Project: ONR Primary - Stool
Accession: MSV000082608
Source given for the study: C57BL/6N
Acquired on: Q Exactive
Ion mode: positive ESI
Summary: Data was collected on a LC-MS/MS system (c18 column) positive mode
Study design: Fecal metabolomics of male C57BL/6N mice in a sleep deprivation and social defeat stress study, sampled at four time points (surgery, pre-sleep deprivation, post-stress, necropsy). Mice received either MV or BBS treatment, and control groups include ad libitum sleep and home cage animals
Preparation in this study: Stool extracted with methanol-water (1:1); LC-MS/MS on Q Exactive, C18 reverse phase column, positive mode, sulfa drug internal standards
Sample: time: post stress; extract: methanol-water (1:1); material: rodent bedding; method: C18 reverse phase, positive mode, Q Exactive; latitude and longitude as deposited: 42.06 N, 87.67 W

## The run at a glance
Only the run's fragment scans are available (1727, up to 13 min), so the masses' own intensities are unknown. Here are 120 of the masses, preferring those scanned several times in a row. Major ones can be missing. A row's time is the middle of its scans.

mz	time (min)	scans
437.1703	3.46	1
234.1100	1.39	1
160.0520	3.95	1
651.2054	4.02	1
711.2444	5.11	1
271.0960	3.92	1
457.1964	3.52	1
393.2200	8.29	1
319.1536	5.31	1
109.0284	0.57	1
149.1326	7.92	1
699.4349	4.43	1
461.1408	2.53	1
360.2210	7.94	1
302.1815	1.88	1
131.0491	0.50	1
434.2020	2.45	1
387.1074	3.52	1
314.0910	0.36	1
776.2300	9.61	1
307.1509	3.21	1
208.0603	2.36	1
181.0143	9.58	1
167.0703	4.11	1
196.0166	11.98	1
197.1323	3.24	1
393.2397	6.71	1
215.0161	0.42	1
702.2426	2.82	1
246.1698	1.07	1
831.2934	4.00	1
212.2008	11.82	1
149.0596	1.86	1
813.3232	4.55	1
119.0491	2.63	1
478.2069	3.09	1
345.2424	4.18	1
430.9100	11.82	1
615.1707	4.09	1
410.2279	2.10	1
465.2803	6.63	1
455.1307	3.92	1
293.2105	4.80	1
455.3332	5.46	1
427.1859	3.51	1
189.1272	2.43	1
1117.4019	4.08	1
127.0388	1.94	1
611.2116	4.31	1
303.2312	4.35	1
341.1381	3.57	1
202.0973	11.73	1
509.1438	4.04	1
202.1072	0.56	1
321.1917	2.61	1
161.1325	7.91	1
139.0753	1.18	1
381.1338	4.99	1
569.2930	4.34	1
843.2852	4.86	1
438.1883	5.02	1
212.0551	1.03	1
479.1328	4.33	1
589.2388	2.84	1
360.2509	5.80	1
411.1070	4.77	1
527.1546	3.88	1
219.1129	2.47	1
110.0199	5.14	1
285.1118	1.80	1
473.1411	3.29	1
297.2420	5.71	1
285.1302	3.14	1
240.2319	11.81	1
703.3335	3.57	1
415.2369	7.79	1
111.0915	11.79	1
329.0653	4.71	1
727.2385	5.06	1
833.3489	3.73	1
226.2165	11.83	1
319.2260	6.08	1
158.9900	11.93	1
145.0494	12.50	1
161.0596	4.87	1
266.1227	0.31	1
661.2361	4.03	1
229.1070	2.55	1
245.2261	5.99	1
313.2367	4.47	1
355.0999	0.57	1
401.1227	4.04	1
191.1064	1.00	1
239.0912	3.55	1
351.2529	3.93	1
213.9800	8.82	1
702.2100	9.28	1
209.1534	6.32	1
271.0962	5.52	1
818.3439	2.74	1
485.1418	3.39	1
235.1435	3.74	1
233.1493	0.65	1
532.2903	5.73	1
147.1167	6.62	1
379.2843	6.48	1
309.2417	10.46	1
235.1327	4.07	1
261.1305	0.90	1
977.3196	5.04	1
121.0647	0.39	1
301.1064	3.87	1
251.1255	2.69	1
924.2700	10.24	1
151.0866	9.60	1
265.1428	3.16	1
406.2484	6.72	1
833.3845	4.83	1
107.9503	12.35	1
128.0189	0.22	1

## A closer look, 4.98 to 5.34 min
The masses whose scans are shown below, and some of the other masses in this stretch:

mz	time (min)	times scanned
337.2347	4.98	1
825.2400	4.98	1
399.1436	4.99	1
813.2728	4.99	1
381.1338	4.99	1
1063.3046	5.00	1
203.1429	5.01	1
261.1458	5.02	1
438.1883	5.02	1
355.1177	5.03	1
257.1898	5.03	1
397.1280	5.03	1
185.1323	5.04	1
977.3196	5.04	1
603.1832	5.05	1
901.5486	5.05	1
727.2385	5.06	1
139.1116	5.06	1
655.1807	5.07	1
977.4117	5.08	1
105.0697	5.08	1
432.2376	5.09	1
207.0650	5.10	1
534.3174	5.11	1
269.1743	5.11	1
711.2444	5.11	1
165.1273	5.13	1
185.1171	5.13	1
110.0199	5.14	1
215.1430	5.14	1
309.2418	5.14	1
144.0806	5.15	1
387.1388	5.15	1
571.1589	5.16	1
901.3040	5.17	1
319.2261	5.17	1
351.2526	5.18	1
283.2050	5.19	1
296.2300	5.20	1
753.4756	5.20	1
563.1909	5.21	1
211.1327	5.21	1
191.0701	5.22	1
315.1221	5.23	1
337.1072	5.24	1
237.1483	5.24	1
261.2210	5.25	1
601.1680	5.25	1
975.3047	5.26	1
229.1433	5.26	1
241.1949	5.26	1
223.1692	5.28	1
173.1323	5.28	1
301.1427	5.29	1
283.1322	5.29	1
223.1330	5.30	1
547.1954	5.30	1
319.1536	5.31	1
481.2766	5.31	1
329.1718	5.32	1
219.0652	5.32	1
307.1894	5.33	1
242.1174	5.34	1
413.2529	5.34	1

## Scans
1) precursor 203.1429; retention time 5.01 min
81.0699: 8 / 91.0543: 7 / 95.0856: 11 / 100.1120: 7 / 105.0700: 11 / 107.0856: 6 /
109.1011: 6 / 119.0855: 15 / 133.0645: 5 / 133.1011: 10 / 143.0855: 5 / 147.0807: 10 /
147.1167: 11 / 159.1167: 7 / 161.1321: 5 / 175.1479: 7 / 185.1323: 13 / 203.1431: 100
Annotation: The ion is C14H19O+. Confidence 1.00.
Peaks:
  81.0699 = C6H9+ (loss of C8H10O)
  91.0543 = C7H7+ (loss of C7H12O)
  95.0856 = C7H11+ (loss of C7H8O)
  105.0700 = C8H9+ (loss of C6H10O)
  107.0856 = C8H11+ (loss of C6H8O)
  109.1011 = C8H13+ (loss of C6H6O)
  119.0855 = C9H11+ (loss of C5H8O)
  133.0645 = C9H9O+ (loss of C5H10)
  133.1011 = C10H13+ (loss of C4H6O)
  143.0855 = C11H11+ (loss of C3H8O)
  147.0807 = C10H11O+ (loss of C4H8)
  147.1167 = C11H15+ (loss of C3H4O)
  159.1167 = C12H15+ (loss of C2H4O)
  161.1321 = C12H17+ (loss of C2H2O)
  175.1479 = C13H19+ (loss of CO)
  185.1323 = C14H17+ (loss of H2O)
  203.1431 = C14H19O+ precursor

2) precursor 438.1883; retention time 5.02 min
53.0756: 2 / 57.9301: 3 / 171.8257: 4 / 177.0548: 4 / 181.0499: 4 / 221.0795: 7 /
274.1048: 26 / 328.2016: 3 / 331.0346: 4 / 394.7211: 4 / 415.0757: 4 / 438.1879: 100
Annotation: Unassigned.

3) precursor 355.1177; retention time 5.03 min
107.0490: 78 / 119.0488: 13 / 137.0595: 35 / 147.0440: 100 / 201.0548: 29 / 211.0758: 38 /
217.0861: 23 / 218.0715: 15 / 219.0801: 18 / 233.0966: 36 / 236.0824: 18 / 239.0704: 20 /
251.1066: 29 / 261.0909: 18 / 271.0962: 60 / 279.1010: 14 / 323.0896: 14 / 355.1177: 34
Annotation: The ion is C20H19O6+. Confidence 1.00.
Peaks:
  107.0490 = C7H7O+
  119.0488 = C8H7O+
  137.0595 = C8H9O2+
  147.0440 = C9H7O2+
  201.0548 = C12H9O3+ (loss of C8H10O3)
  211.0758 = C14H11O2+ (loss of C6H8O4)
  217.0861 = C13H13O3+ (loss of C7H6O3)
  219.0801 = C16H11O+ (loss of C4H8O5)
  233.0966 = C17H13O+ (loss of C3H6O5)
  236.0824 = C16H12O2+•
  239.0704 = C15H11O3+ (loss of C5H8O3)
  251.1066 = C17H15O2+ (loss of C3H4O4)
  261.0909 = C18H13O2+ (loss of C2H6O4)
  271.0962 = C16H15O4+ (loss of C4H4O2)
  279.1010 = C18H15O3+ (loss of C2H4O3)
  355.1177 = C20H19O6+ precursor

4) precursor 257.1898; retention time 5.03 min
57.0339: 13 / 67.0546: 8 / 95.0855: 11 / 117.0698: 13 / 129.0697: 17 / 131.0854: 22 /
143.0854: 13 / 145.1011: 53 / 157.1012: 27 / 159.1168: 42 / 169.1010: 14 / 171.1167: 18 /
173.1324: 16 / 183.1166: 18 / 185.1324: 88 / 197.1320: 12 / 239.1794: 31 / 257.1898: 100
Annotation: The ion is C18H25O+. Confidence 1.00.
Peaks:
  57.0339 = C3H5O+
  67.0546 = C5H7+ (loss of C13H18O)
  95.0855 = C7H11+ (loss of C11H14O)
  117.0698 = C9H9+ (loss of C9H16O)
  129.0697 = C10H9+ (loss of C8H16O)
  131.0854 = C10H11+ (loss of C8H14O)
  143.0854 = C11H11+ (loss of C7H14O)
  145.1011 = C11H13+ (loss of C7H12O)
  157.1012 = C12H13+ (loss of C6H12O)
  159.1168 = C12H15+ (loss of C6H10O)
  169.1010 = C13H13+ (loss of C5H12O)
  171.1167 = C13H15+ (loss of C5H10O)
  173.1324 = C13H17+ (loss of C5H8O)
  183.1166 = C14H15+ (loss of C4H10O)
  185.1324 = C14H17+ (loss of C4H8O)
  197.1320 = C15H17+ (loss of C3H8O)
  239.1794 = C18H23+ (loss of H2O)
  257.1898 = C18H25O+ precursor

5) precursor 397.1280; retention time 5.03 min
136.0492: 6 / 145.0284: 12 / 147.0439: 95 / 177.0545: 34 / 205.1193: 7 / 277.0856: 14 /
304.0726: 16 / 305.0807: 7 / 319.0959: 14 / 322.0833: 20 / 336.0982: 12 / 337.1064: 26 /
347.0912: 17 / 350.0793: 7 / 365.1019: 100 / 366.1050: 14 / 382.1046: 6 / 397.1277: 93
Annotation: The ion is C22H21O7+. Confidence 0.95.
Peaks:
  145.0284 = C9H5O2+
  147.0439 = C9H7O2+
  177.0545 = C10H9O3+
  277.0856 = C18H13O3+ (loss of C4H8O4)
  304.0726 = C19H12O4+•
  305.0807 = C19H13O4+ (loss of C3H8O3)
  319.0959 = C20H15O4+ (loss of C2H6O3)
  322.0833 = C19H14O5+•
  336.0982 = C20H16O5+•
  337.1064 = C20H17O5+ (loss of C2H4O2)
  347.0912 = C21H15O5+
  365.1019 = C21H17O6+ (loss of CH4O)
  397.1277 = C22H21O7+ precursor

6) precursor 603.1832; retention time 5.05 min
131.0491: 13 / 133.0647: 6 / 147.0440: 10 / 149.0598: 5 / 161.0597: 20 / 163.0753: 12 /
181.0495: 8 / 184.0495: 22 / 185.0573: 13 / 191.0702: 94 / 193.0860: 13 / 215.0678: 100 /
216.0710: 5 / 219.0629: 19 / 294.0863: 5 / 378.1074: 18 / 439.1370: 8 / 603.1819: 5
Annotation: Formula candidates: C26H36O14P+, score 0.35; C31H32NaO11+, score 0.28.

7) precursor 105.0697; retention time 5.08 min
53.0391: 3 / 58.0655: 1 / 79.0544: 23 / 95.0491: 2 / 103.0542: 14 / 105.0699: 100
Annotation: The ion is C8H9+. May be an in-source fragment. Confidence 1.00.
Peaks:
  53.0391 = C4H5+ (loss of C4H4)
  79.0544 = C6H7+ (loss of C2H2)
  105.0699 = C8H9+ precursor

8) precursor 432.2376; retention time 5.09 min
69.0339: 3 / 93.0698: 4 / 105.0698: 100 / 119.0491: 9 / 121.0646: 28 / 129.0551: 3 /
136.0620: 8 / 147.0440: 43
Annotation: C24H34NO6+; most likely C24H30O6 as [M+NH4]+. No structure assigned. Confidence 0.94.
Peaks:
  105.0698 = C8H9+
  119.0491 = C8H7O+
  121.0646 = C8H9O+
  147.0440 = C9H7O2+

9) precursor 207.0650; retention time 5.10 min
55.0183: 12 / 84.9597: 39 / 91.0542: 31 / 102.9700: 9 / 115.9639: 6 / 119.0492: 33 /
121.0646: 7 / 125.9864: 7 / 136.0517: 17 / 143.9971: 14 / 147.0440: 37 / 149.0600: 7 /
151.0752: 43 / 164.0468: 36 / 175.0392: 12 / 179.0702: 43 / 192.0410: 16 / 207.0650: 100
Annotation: C11H11O4+; most likely C11H10O4 as [M+H]+. No structure assigned. Confidence 0.95.
Peaks:
  55.0183 = C3H3O+ (loss of C8H8O3)
  91.0542 = C7H7+ (loss of C4H4O4)
  119.0492 = C8H7O+ (loss of C3H4O3)
  121.0646 = C8H9O+ (loss of C3H2O3)
  136.0517 = C8H8O2+•
  147.0440 = C9H7O2+ (loss of C2H4O2)
  149.0600 = C9H9O2+ (loss of C2H2O2)
  151.0752 = C9H11O2+ (loss of C2O2)
  164.0468 = C9H8O3+•
  175.0392 = C10H7O3+ (loss of CH4O)
  179.0702 = C10H11O3+ (loss of CO)
  192.0410 = C10H8O4+•
  207.0650 = C11H11O4+ precursor

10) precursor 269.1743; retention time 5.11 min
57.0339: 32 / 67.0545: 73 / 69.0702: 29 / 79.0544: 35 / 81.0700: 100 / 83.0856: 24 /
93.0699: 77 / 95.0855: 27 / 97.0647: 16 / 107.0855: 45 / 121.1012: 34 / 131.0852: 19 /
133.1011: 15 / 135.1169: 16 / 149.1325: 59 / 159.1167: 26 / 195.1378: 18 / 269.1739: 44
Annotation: The ion is C15H25O4+. Confidence 1.00.
Peaks:
  57.0339 = C3H5O+
  67.0545 = C5H7+
  69.0702 = C5H9+
  79.0544 = C6H7+ (loss of C9H18O4)
  81.0700 = C6H9+ (loss of C9H16O4)
  83.0856 = C6H11+ (loss of C9H14O4)
  93.0699 = C7H9+ (loss of C8H16O4)
  95.0855 = C7H11+ (loss of C8H14O4)
  97.0647 = C6H9O+ (loss of C9H16O3)
  107.0855 = C8H11+ (loss of C7H14O4)
  121.1012 = C9H13+ (loss of C6H12O4)
  131.0852 = C10H11+
  133.1011 = C10H13+ (loss of C5H12O4)
  135.1169 = C10H15+ (loss of C5H10O4)
  149.1325 = C11H17+ (loss of C4H8O4)
  159.1167 = C12H15+
  195.1378 = C12H19O2+ (loss of C3H6O2)
  269.1739 = C15H25O4+ precursor

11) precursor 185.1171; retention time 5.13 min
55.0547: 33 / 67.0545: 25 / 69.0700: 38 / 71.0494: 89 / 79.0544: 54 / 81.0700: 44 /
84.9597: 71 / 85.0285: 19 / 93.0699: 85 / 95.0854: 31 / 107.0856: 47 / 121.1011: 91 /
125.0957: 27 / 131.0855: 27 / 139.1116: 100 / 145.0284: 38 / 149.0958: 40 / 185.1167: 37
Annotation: The ion is C10H17O3+. Confidence 1.00.
Peaks:
  55.0547 = C4H7+ (loss of C6H10O3)
  67.0545 = C5H7+ (loss of C5H10O3)
  69.0700 = C5H9+ (loss of C5H8O3)
  71.0494 = C4H7O+ (loss of C6H10O2)
  79.0544 = C6H7+ (loss of C4H10O3)
  81.0700 = C6H9+ (loss of C4H8O3)
  85.0285 = C4H5O2+ (loss of C6H12O)
  93.0699 = C7H9+ (loss of C3H8O3)
  95.0854 = C7H11+ (loss of C3H6O3)
  107.0856 = C8H11+ (loss of C2H6O3)
  121.1011 = C9H13+ (loss of CH2O2 + H2O)
  125.0957 = C8H13O+ (loss of C2H4O2)
  131.0855 = C10H11+ (loss of 3 H2O)
  139.1116 = C9H15O+ (loss of CH2O2)
  149.0958 = C10H13O+ (loss of 2 H2O)
  185.1167 = C10H17O3+ precursor

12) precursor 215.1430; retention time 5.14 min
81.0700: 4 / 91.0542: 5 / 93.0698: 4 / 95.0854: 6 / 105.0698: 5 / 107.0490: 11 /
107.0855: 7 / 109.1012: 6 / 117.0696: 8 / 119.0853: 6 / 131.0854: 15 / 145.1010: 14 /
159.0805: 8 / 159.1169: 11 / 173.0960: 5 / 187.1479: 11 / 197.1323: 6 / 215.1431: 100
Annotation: The ion is C15H19O+. Confidence 1.00.
Peaks:
  81.0700 = C6H9+ (loss of C9H10O)
  91.0542 = C7H7+ (loss of C8H12O)
  93.0698 = C7H9+ (loss of C8H10O)
  95.0854 = C7H11+ (loss of C8H8O)
  105.0698 = C8H9+ (loss of C7H10O)
  107.0490 = C7H7O+ (loss of C8H12)
  107.0855 = C8H11+ (loss of C7H8O)
  109.1012 = C8H13+ (loss of C7H6O)
  117.0696 = C9H9+ (loss of C6H10O)
  119.0853 = C9H11+ (loss of C6H8O)
  131.0854 = C10H11+ (loss of C5H8O)
  145.1010 = C11H13+ (loss of C4H6O)
  159.0805 = C11H11O+ (loss of C4H8)
  159.1169 = C12H15+ (loss of C3H4O)
  173.0960 = C12H13O+ (loss of C3H6)
  187.1479 = C14H19+ (loss of CO)
  197.1323 = C15H17+ (loss of H2O)
  215.1431 = C15H19O+ precursor

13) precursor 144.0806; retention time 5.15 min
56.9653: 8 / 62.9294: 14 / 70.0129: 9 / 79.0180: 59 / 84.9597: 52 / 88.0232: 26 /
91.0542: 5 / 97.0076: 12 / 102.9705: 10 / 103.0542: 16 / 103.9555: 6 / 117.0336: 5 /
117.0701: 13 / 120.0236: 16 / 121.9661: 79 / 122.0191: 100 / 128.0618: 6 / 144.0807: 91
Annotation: Ion formula probably C10H10N+. This spectrum alone may not be enough to confirm it. Much of the strong signal is not assigned to this ion.

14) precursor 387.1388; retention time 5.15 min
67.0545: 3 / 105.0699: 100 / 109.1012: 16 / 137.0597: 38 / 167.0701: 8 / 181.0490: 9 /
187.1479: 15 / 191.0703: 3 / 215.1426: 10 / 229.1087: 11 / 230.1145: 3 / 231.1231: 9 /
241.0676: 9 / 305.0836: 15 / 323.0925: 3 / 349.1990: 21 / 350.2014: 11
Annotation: Fragments with one fitting formula: 137.0597 C8H9O2+, 109.1012 C8H13+, 105.0699 C8H9+.

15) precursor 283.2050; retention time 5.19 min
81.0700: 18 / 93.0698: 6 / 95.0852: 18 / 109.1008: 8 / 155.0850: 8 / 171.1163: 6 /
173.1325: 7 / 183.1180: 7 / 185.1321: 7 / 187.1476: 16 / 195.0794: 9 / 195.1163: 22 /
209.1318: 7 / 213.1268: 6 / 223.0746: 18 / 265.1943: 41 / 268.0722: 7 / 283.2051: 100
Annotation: The ion is C20H27O+. Confidence 1.00.
Peaks:
  81.0700 = C6H9+
  93.0698 = C7H9+ (loss of C13H18O)
  95.0852 = C7H11+ (loss of C13H16O)
  109.1008 = C8H13+ (loss of C12H14O)
  155.0850 = C12H11+ (loss of C8H16O)
  171.1163 = C13H15+ (loss of C7H12O)
  173.1325 = C13H17+ (loss of C7H10O)
  185.1321 = C14H17+ (loss of C6H10O)
  187.1476 = C14H19+ (loss of C6H8O)
  195.1163 = C15H15+ (loss of C5H12O)
  209.1318 = C16H17+ (loss of C4H10O)
  213.1268 = C15H17O+ (loss of C5H10)
  265.1943 = C20H25+ (loss of H2O)
  283.2051 = C20H27O+ precursor

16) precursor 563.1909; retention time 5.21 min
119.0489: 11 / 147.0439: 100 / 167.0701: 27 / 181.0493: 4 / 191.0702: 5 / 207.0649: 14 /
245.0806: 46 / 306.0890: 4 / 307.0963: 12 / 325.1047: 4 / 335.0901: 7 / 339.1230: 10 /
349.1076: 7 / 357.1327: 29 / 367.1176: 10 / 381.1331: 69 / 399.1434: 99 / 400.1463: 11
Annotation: The ion is C31H31O10+. Confidence 0.95.
Possible structures for C31H30O10 [M+H]+ (probability):
  COC(=O)C=Cc1cc(OC)c2c(c1)C(COC(=O)C=Cc1ccc(O)cc1)C(c1cc(OC)c(O)c(OC)c1)O2 (in silico), p=0.08
  COc1cc(C=C(C=O)C(=Cc2cc(OC)c(O)c(OC)c2)COC(=O)C=Cc2ccc(O)cc2)cc(OC)c1O (in silico), p=0.06
  other, p=0.86
Peaks:
  119.0489 = C8H7O+
  147.0439 = C9H7O2+
  167.0701 = C9H11O3+
  181.0493 = C9H9O4+
  191.0702 = C11H11O3+
  207.0649 = C11H11O4+
  245.0806 = C14H13O4+
  307.0963 = C19H15O4+
  335.0901 = C20H15O5+
  339.1230 = C20H19O5+
  349.1076 = C21H17O5+
  357.1327 = C20H21O6+
  367.1176 = C21H19O6+ (loss of C10H12O4)
  381.1331 = C22H21O6+ (loss of C9H10O4)
  399.1434 = C22H23O7+ (loss of C9H8O3)

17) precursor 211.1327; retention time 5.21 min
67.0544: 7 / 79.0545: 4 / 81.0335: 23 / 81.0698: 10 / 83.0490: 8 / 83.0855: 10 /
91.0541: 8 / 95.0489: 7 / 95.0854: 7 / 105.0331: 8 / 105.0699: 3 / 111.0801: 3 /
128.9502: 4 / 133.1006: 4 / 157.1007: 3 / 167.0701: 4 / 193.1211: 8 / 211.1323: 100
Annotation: The ion is C12H19O3+. Confidence 1.00.
Peaks:
  67.0544 = C5H7+ (loss of C7H12O3)
  79.0545 = C6H7+ (loss of C6H12O3)
  81.0335 = C5H5O+ (loss of C7H14O2)
  81.0698 = C6H9+ (loss of C6H10O3)
  83.0490 = C5H7O+ (loss of C7H12O2)
  83.0855 = C6H11+ (loss of C6H8O3)
  91.0541 = C7H7+ (loss of C5H12O3)
  95.0489 = C6H7O+ (loss of C6H12O2)
  95.0854 = C7H11+ (loss of C5H8O3)
  105.0331 = C7H5O+
  105.0699 = C8H9+ (loss of C4H10O3)
  111.0801 = C7H11O+ (loss of C5H8O2)
  133.1006 = C10H13+ (loss of C2H6O3)
  157.1007 = C12H13+ (loss of 3 H2O)
  167.0701 = C9H11O3+ (loss of C3H8)
  211.1323 = C12H19O3+ precursor

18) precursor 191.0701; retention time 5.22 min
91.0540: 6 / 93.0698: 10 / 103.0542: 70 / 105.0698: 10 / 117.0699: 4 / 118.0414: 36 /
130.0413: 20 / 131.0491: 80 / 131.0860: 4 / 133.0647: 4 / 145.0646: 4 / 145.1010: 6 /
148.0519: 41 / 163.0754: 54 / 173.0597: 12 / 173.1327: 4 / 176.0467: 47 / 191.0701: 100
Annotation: The ion is C11H11O3+. Confidence 1.00.
Peaks:
  91.0540 = C7H7+ (loss of C4H4O3)
  93.0698 = C7H9+ (loss of C4H2O3)
  103.0542 = C8H7+ (loss of C3H4O3)
  105.0698 = C8H9+ (loss of C3H2O3)
  117.0699 = C9H9+ (loss of C2H2O3)
  118.0414 = C8H6O+•
  130.0413 = C9H6O+•
  131.0491 = C9H7O+ (loss of C2H4O2)
  133.0647 = C9H9O+ (loss of C2H2O2)
  145.0646 = C10H9O+ (loss of CH2O2)
  148.0519 = C9H8O2+•
  163.0754 = C10H11O2+ (loss of CO)
  173.0597 = C11H9O2+ (loss of H2O)
  176.0467 = C10H8O3+•
  191.0701 = C11H11O3+ precursor

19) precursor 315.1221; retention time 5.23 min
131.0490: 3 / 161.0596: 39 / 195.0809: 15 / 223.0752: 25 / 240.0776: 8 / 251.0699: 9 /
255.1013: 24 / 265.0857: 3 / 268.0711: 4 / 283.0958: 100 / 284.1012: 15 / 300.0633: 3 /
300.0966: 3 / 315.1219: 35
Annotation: Ion C18H19O5+; neutral C18H18O5, RDBE 10; structure open.
Peaks:
  161.0596 = C10H9O2+ (loss of C8H10O3)
  195.0809 = C14H11O+ (loss of C4H8O4)
  223.0752 = C15H11O2+ (loss of C3H8O3)
  251.0699 = C16H11O3+
  255.1013 = C16H15O3+ (loss of C2H4O2)
  283.0958 = C17H15O4+ (loss of CH4O)
  315.1219 = C18H19O5+ precursor

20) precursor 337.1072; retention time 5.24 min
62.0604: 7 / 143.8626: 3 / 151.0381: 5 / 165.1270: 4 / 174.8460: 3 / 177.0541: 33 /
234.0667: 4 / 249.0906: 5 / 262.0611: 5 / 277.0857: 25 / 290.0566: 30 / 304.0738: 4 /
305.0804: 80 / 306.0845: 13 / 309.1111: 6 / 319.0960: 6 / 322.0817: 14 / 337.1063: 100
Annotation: The ion is C20H17O5+. Confidence 1.00.
Peaks:
  151.0381 = C8H7O3+ (loss of C12H10O2)
  177.0541 = C10H9O3+ (loss of C10H8O2)
  249.0906 = C17H13O2+ (loss of C3H4O3)
  277.0857 = C18H13O3+ (loss of C2H4O2)
  290.0566 = C18H10O4+•
  305.0804 = C19H13O4+ (loss of CH4O)
  309.1111 = C19H17O4+ (loss of CO)
  319.0960 = C20H15O4+ (loss of H2O)
  337.1063 = C20H17O5+ precursor

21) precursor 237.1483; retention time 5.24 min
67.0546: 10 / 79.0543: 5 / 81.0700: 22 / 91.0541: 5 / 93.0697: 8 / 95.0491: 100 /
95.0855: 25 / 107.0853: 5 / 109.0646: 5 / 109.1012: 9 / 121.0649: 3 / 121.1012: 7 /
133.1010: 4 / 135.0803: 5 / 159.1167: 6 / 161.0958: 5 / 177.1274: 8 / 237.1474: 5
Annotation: The ion is C14H21O3+. Confidence 1.00.
Peaks:
  67.0546 = C5H7+ (loss of C9H14O3)
  79.0543 = C6H7+ (loss of C8H14O3)
  81.0700 = C6H9+ (loss of C8H12O3)
  91.0541 = C7H7+ (loss of C7H14O3)
  93.0697 = C7H9+ (loss of C7H12O3)
  95.0491 = C6H7O+ (loss of C8H14O2)
  95.0855 = C7H11+ (loss of C7H10O3)
  107.0853 = C8H11+ (loss of C6H10O3)
  109.0646 = C7H9O+ (loss of C7H12O2)
  109.1012 = C8H13+ (loss of C6H8O3)
  121.1012 = C9H13+ (loss of C5H8O3)
  135.0803 = C9H11O+ (loss of C5H10O2)
  159.1167 = C12H15+ (loss of C2H6O3)
  161.0958 = C11H13O+ (loss of C3H8O2)
  177.1274 = C12H17O+ (loss of C2H4O2)
  237.1474 = C14H21O3+ precursor

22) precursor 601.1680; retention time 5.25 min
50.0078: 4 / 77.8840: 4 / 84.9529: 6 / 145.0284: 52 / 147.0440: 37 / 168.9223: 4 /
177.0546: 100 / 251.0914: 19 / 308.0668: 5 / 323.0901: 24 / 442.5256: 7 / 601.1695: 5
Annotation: Formula candidates: C31H30NaO11+, score 0.35; C26H34O14P+, score 0.32; C33H29O11+, score 0.19.

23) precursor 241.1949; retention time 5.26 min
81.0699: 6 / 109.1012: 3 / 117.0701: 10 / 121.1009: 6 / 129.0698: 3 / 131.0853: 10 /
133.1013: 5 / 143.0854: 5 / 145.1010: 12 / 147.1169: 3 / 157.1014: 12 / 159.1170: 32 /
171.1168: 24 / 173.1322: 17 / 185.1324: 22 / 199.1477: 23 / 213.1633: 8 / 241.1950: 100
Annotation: The ion is C18H25+. Confidence 0.99.
Peaks:
  81.0699 = C6H9+ (loss of C12H16)
  109.1012 = C8H13+ (loss of C10H12)
  117.0701 = C9H9+ (loss of C9H16)
  121.1009 = C9H13+ (loss of C9H12)
  129.0698 = C10H9+ (loss of C8H16)
  131.0853 = C10H11+ (loss of C8H14)
  133.1013 = C10H13+ (loss of C8H12)
  143.0854 = C11H11+ (loss of C7H14)
  145.1010 = C11H13+ (loss of C7H12)
  147.1169 = C11H15+ (loss of C7H10)
  157.1014 = C12H13+ (loss of C6H12)
  159.1170 = C12H15+ (loss of C6H10)
  171.1168 = C13H15+ (loss of C5H10)
  173.1322 = C13H17+ (loss of C5H8)
  185.1324 = C14H17+ (loss of C4H8)
  199.1477 = C15H19+ (loss of C3H6)
  213.1633 = C16H21+ (loss of C2H4)
  241.1950 = C18H25+ precursor

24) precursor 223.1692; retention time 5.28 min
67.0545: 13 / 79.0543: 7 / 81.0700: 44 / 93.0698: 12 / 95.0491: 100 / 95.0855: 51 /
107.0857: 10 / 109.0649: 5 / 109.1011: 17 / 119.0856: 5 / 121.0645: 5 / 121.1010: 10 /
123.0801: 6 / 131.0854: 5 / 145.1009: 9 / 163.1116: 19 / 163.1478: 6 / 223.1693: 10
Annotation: The ion is C14H23O2+. Confidence 1.00.
Peaks:
  67.0545 = C5H7+ (loss of C9H16O2)
  79.0543 = C6H7+ (loss of C8H16O2)
  81.0700 = C6H9+ (loss of C8H14O2)
  93.0698 = C7H9+ (loss of C7H14O2)
  95.0491 = C6H7O+ (loss of C8H16O)
  95.0855 = C7H11+ (loss of C7H12O2)
  107.0857 = C8H11+ (loss of C6H12O2)
  109.0649 = C7H9O+ (loss of C7H14O)
  109.1011 = C8H13+ (loss of C6H10O2)
  119.0856 = C9H11+ (loss of C5H12O2)
  121.0645 = C8H9O+ (loss of C6H14O)
  121.1010 = C9H13+ (loss of C5H10O2)
  123.0801 = C8H11O+ (loss of C6H12O)
  145.1009 = C11H13+
  163.1116 = C11H15O+ (loss of C3H8O)
  163.1478 = C12H19+ (loss of C2H4O2)
  223.1693 = C14H23O2+ precursor

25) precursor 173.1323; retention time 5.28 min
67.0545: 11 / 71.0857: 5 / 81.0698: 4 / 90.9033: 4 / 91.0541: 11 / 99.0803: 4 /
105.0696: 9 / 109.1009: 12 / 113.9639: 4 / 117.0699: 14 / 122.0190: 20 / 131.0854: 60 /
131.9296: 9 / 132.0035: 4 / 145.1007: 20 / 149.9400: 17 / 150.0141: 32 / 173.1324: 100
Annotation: The ion is C13H17+. Confidence 0.95.
Possible structures for C13H18O [M+H-H2O]+ (probability):
  1,4,4-trimethyl-2,3-dihydronaphthalen-1-ol, CC1(C)CCC(C)(O)c2ccccc21, p=0.06
  2-(5,6,7,8-tetrahydronaphthalen-2-yl)propan-2-ol, CC(C)(O)c1ccc2c(c1)CCCC2, p=0.04
  2-(5,6,7,8-tetrahydronaphthalen-1-yl)propan-2-ol, CC(C)(O)c1cccc2c1CCCC2, p=0.03
  other, p=0.87
Peaks:
  67.0545 = C5H7+ (loss of C8H10)
  71.0857 = C5H11+ (loss of C8H6)
  81.0698 = C6H9+ (loss of C7H8)
  91.0541 = C7H7+ (loss of C6H10)
  105.0696 = C8H9+ (loss of C5H8)
  109.1009 = C8H13+ (loss of C5H4)
  117.0699 = C9H9+ (loss of C4H8)
  131.0854 = C10H11+ (loss of C3H6)
  145.1007 = C11H13+ (loss of C2H4)
  173.1324 = C13H17+ precursor

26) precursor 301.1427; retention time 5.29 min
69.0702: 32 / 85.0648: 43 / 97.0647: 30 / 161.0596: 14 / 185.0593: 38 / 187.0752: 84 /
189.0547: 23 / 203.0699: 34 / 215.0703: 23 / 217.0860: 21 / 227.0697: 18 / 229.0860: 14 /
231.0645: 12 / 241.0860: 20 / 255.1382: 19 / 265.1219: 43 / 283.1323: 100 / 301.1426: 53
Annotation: The ion is C18H21O4+. Confidence 1.00.
Peaks:
  69.0702 = C5H9+
  85.0648 = C5H9O+
  97.0647 = C6H9O+
  161.0596 = C10H9O2+ (loss of C8H12O2)
  185.0593 = C12H9O2+ (loss of C6H12O2)
  187.0752 = C12H11O2+ (loss of C6H10O2)
  189.0547 = C11H9O3+ (loss of C7H12O)
  203.0699 = C12H11O3+ (loss of C6H10O)
  215.0703 = C13H11O3+ (loss of C5H10O)
  217.0860 = C13H13O3+ (loss of C5H8O)
  227.0697 = C14H11O3+ (loss of C4H10O)
  229.0860 = C14H13O3+ (loss of C4H8O)
  231.0645 = C13H11O4+ (loss of C5H10)
  241.0860 = C15H13O3+ (loss of C3H8O)
  255.1382 = C17H19O2+ (loss of CH2O2)
  265.1219 = C18H17O2+ (loss of 2 H2O)
  283.1323 = C18H19O3+ (loss of H2O)
  301.1426 = C18H21O4+ precursor

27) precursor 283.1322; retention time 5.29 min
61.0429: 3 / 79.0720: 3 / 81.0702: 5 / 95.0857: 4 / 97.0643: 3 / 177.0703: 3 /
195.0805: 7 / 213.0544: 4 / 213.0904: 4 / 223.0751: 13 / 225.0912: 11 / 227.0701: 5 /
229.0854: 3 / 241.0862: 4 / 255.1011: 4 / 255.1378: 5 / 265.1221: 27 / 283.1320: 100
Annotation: The ion is C18H19O3+. Confidence 0.92.
Peaks:
  81.0702 = C6H9+
  95.0857 = C7H11+ (loss of C11H8O3)
  97.0643 = C6H9O+ (loss of C12H10O2)
  177.0703 = C14H9+ (loss of C4H10O3)
  195.0805 = C14H11O+ (loss of C4H8O2)
  213.0544 = C13H9O3+ (loss of C5H10)
  213.0904 = C14H13O2+ (loss of C4H6O)
  223.0751 = C15H11O2+ (loss of C3H8O)
  225.0912 = C15H13O2+ (loss of C3H6O)
  227.0701 = C14H11O3+ (loss of C4H8)
  229.0854 = C14H13O3+ (loss of C4H6)
  241.0862 = C15H13O3+ (loss of C3H6)
  255.1011 = C16H15O3+ (loss of C2H4)
  255.1378 = C17H19O2+ (loss of CO)
  265.1221 = C18H17O2+ (loss of H2O)
  283.1320 = C18H19O3+ precursor

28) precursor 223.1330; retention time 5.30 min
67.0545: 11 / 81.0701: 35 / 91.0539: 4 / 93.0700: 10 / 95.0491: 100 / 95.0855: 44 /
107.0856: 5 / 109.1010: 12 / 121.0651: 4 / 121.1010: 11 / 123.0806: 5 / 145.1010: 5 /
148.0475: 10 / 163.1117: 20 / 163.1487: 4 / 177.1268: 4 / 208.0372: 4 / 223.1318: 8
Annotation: The ion is C13H19O3+. Confidence 1.00.
Peaks:
  67.0545 = C5H7+ (loss of C8H12O3)
  81.0701 = C6H9+ (loss of C7H10O3)
  93.0700 = C7H9+ (loss of C6H10O3)
  95.0491 = C6H7O+ (loss of C7H12O2)
  95.0855 = C7H11+ (loss of C6H8O3)
  107.0856 = C8H11+ (loss of C5H8O3)
  109.1010 = C8H13+ (loss of C5H6O3)
  121.1010 = C9H13+ (loss of C4H6O3)
  123.0806 = C8H11O+ (loss of C5H8O2)
  145.1010 = C11H13+ (loss of C2H6O3)
  163.1117 = C11H15O+ (loss of C2H4O2)
  177.1268 = C12H17O+ (loss of CH2O2)
  223.1318 = C13H19O3+ precursor

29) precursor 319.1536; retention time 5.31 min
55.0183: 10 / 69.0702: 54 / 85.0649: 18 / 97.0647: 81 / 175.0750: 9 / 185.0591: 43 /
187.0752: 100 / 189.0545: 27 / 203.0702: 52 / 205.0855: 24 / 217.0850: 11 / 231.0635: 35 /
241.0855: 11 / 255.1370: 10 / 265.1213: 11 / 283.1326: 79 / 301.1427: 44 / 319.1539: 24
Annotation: C18H23O5+; most likely C18H22O5 as [M+H]+. No structure assigned. Confidence 0.93.
Possible structures for C18H22O5 [M+H]+ (probability):
  Zearalenone, CC1CCCC(=O)CCCC=Cc2cc(O)cc(O)c2C(=O)O1, p=0.23
  CC1CCCC(=O)CCCC=Cc2c(O)cc(O)cc2C(=O)O1, p=0.22
  CC1CCCC(=O)CCCC=Cc2cc(O)c(O)cc2C(=O)O1, p=0.03
  other, p=0.52
Peaks:
  55.0183 = C3H3O+
  69.0702 = C5H9+
  85.0649 = C5H9O+
  97.0647 = C6H9O+
  175.0750 = C11H11O2+ (loss of C7H12O3)
  185.0591 = C12H9O2+ (loss of C6H14O3)
  187.0752 = C12H11O2+ (loss of C6H12O3)
  189.0545 = C11H9O3+ (loss of C7H14O2)
  203.0702 = C12H11O3+ (loss of C6H12O2)
  205.0855 = C12H13O3+ (loss of C6H10O2)
  217.0850 = C13H13O3+ (loss of C5H10O2)
  241.0855 = C15H13O3+
  255.1370 = C17H19O2+ (loss of CH2O2 + H2O)
  265.1213 = C18H17O2+ (loss of 3 H2O)
  283.1326 = C18H19O3+ (loss of 2 H2O)
  301.1427 = C18H21O4+ (loss of H2O)
  319.1539 = C18H23O5+ precursor

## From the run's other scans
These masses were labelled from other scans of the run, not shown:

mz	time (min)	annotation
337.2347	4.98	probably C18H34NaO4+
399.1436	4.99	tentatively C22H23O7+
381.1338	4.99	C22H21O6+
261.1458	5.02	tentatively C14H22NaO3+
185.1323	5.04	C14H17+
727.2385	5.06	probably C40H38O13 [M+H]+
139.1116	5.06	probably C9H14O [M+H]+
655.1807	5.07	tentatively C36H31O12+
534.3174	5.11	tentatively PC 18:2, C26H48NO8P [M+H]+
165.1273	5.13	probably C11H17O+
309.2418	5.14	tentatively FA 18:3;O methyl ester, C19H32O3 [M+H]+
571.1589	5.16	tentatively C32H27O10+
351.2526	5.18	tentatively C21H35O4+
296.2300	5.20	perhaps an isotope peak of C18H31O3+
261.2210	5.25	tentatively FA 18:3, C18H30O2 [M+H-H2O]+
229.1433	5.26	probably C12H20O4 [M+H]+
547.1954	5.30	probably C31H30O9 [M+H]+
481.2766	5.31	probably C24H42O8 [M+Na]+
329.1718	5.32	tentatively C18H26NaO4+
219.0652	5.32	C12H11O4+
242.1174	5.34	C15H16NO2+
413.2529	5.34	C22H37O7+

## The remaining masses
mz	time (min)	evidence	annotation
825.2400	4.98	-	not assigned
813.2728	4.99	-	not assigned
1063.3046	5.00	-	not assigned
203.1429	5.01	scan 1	C14H19O+
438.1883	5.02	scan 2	not assigned
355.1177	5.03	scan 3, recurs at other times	C20H19O6+ (perhaps background, or a peak's tail)
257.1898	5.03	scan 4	C18H25O+
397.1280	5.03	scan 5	C22H21O7+
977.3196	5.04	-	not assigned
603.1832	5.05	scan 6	not assigned
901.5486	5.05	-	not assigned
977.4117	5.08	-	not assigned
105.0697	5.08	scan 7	C8H9+
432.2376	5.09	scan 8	probably C24H30O6 [M+NH4]+
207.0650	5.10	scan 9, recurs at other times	probably C11H10O4 [M+H]+ (perhaps background, or a peak's tail)
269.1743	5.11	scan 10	C15H25O4+
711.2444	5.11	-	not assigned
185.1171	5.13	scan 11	C10H17O3+
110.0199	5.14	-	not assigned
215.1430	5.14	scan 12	C15H19O+
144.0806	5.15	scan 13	tentatively C10H10N+ (the spectrum may be mixed)
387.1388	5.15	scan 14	not assigned
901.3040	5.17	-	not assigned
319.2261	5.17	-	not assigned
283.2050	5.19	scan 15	C20H27O+
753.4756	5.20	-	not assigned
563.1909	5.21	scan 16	C31H31O10+
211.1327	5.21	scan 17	C12H19O3+
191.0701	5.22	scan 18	C11H11O3+
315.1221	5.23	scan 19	C18H19O5+
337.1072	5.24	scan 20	C20H17O5+
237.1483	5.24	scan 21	C14H21O3+
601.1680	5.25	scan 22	not assigned
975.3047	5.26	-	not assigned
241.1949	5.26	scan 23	C18H25+
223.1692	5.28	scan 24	C14H23O2+
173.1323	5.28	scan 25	C13H17+
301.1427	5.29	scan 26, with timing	probably [M+H-H2O]+ of the molecule that gives 319.1536 (C18H22O5)
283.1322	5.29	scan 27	C18H19O3+
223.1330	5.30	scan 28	C13H19O3+
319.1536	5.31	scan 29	probably C18H22O5 [M+H]+
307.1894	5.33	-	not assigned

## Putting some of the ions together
- At 5.31 min, 2 masses probably come from one molecule, C18H22O5: 319.1536 [M+H]+ and 301.1427 [M+H-H2O]+.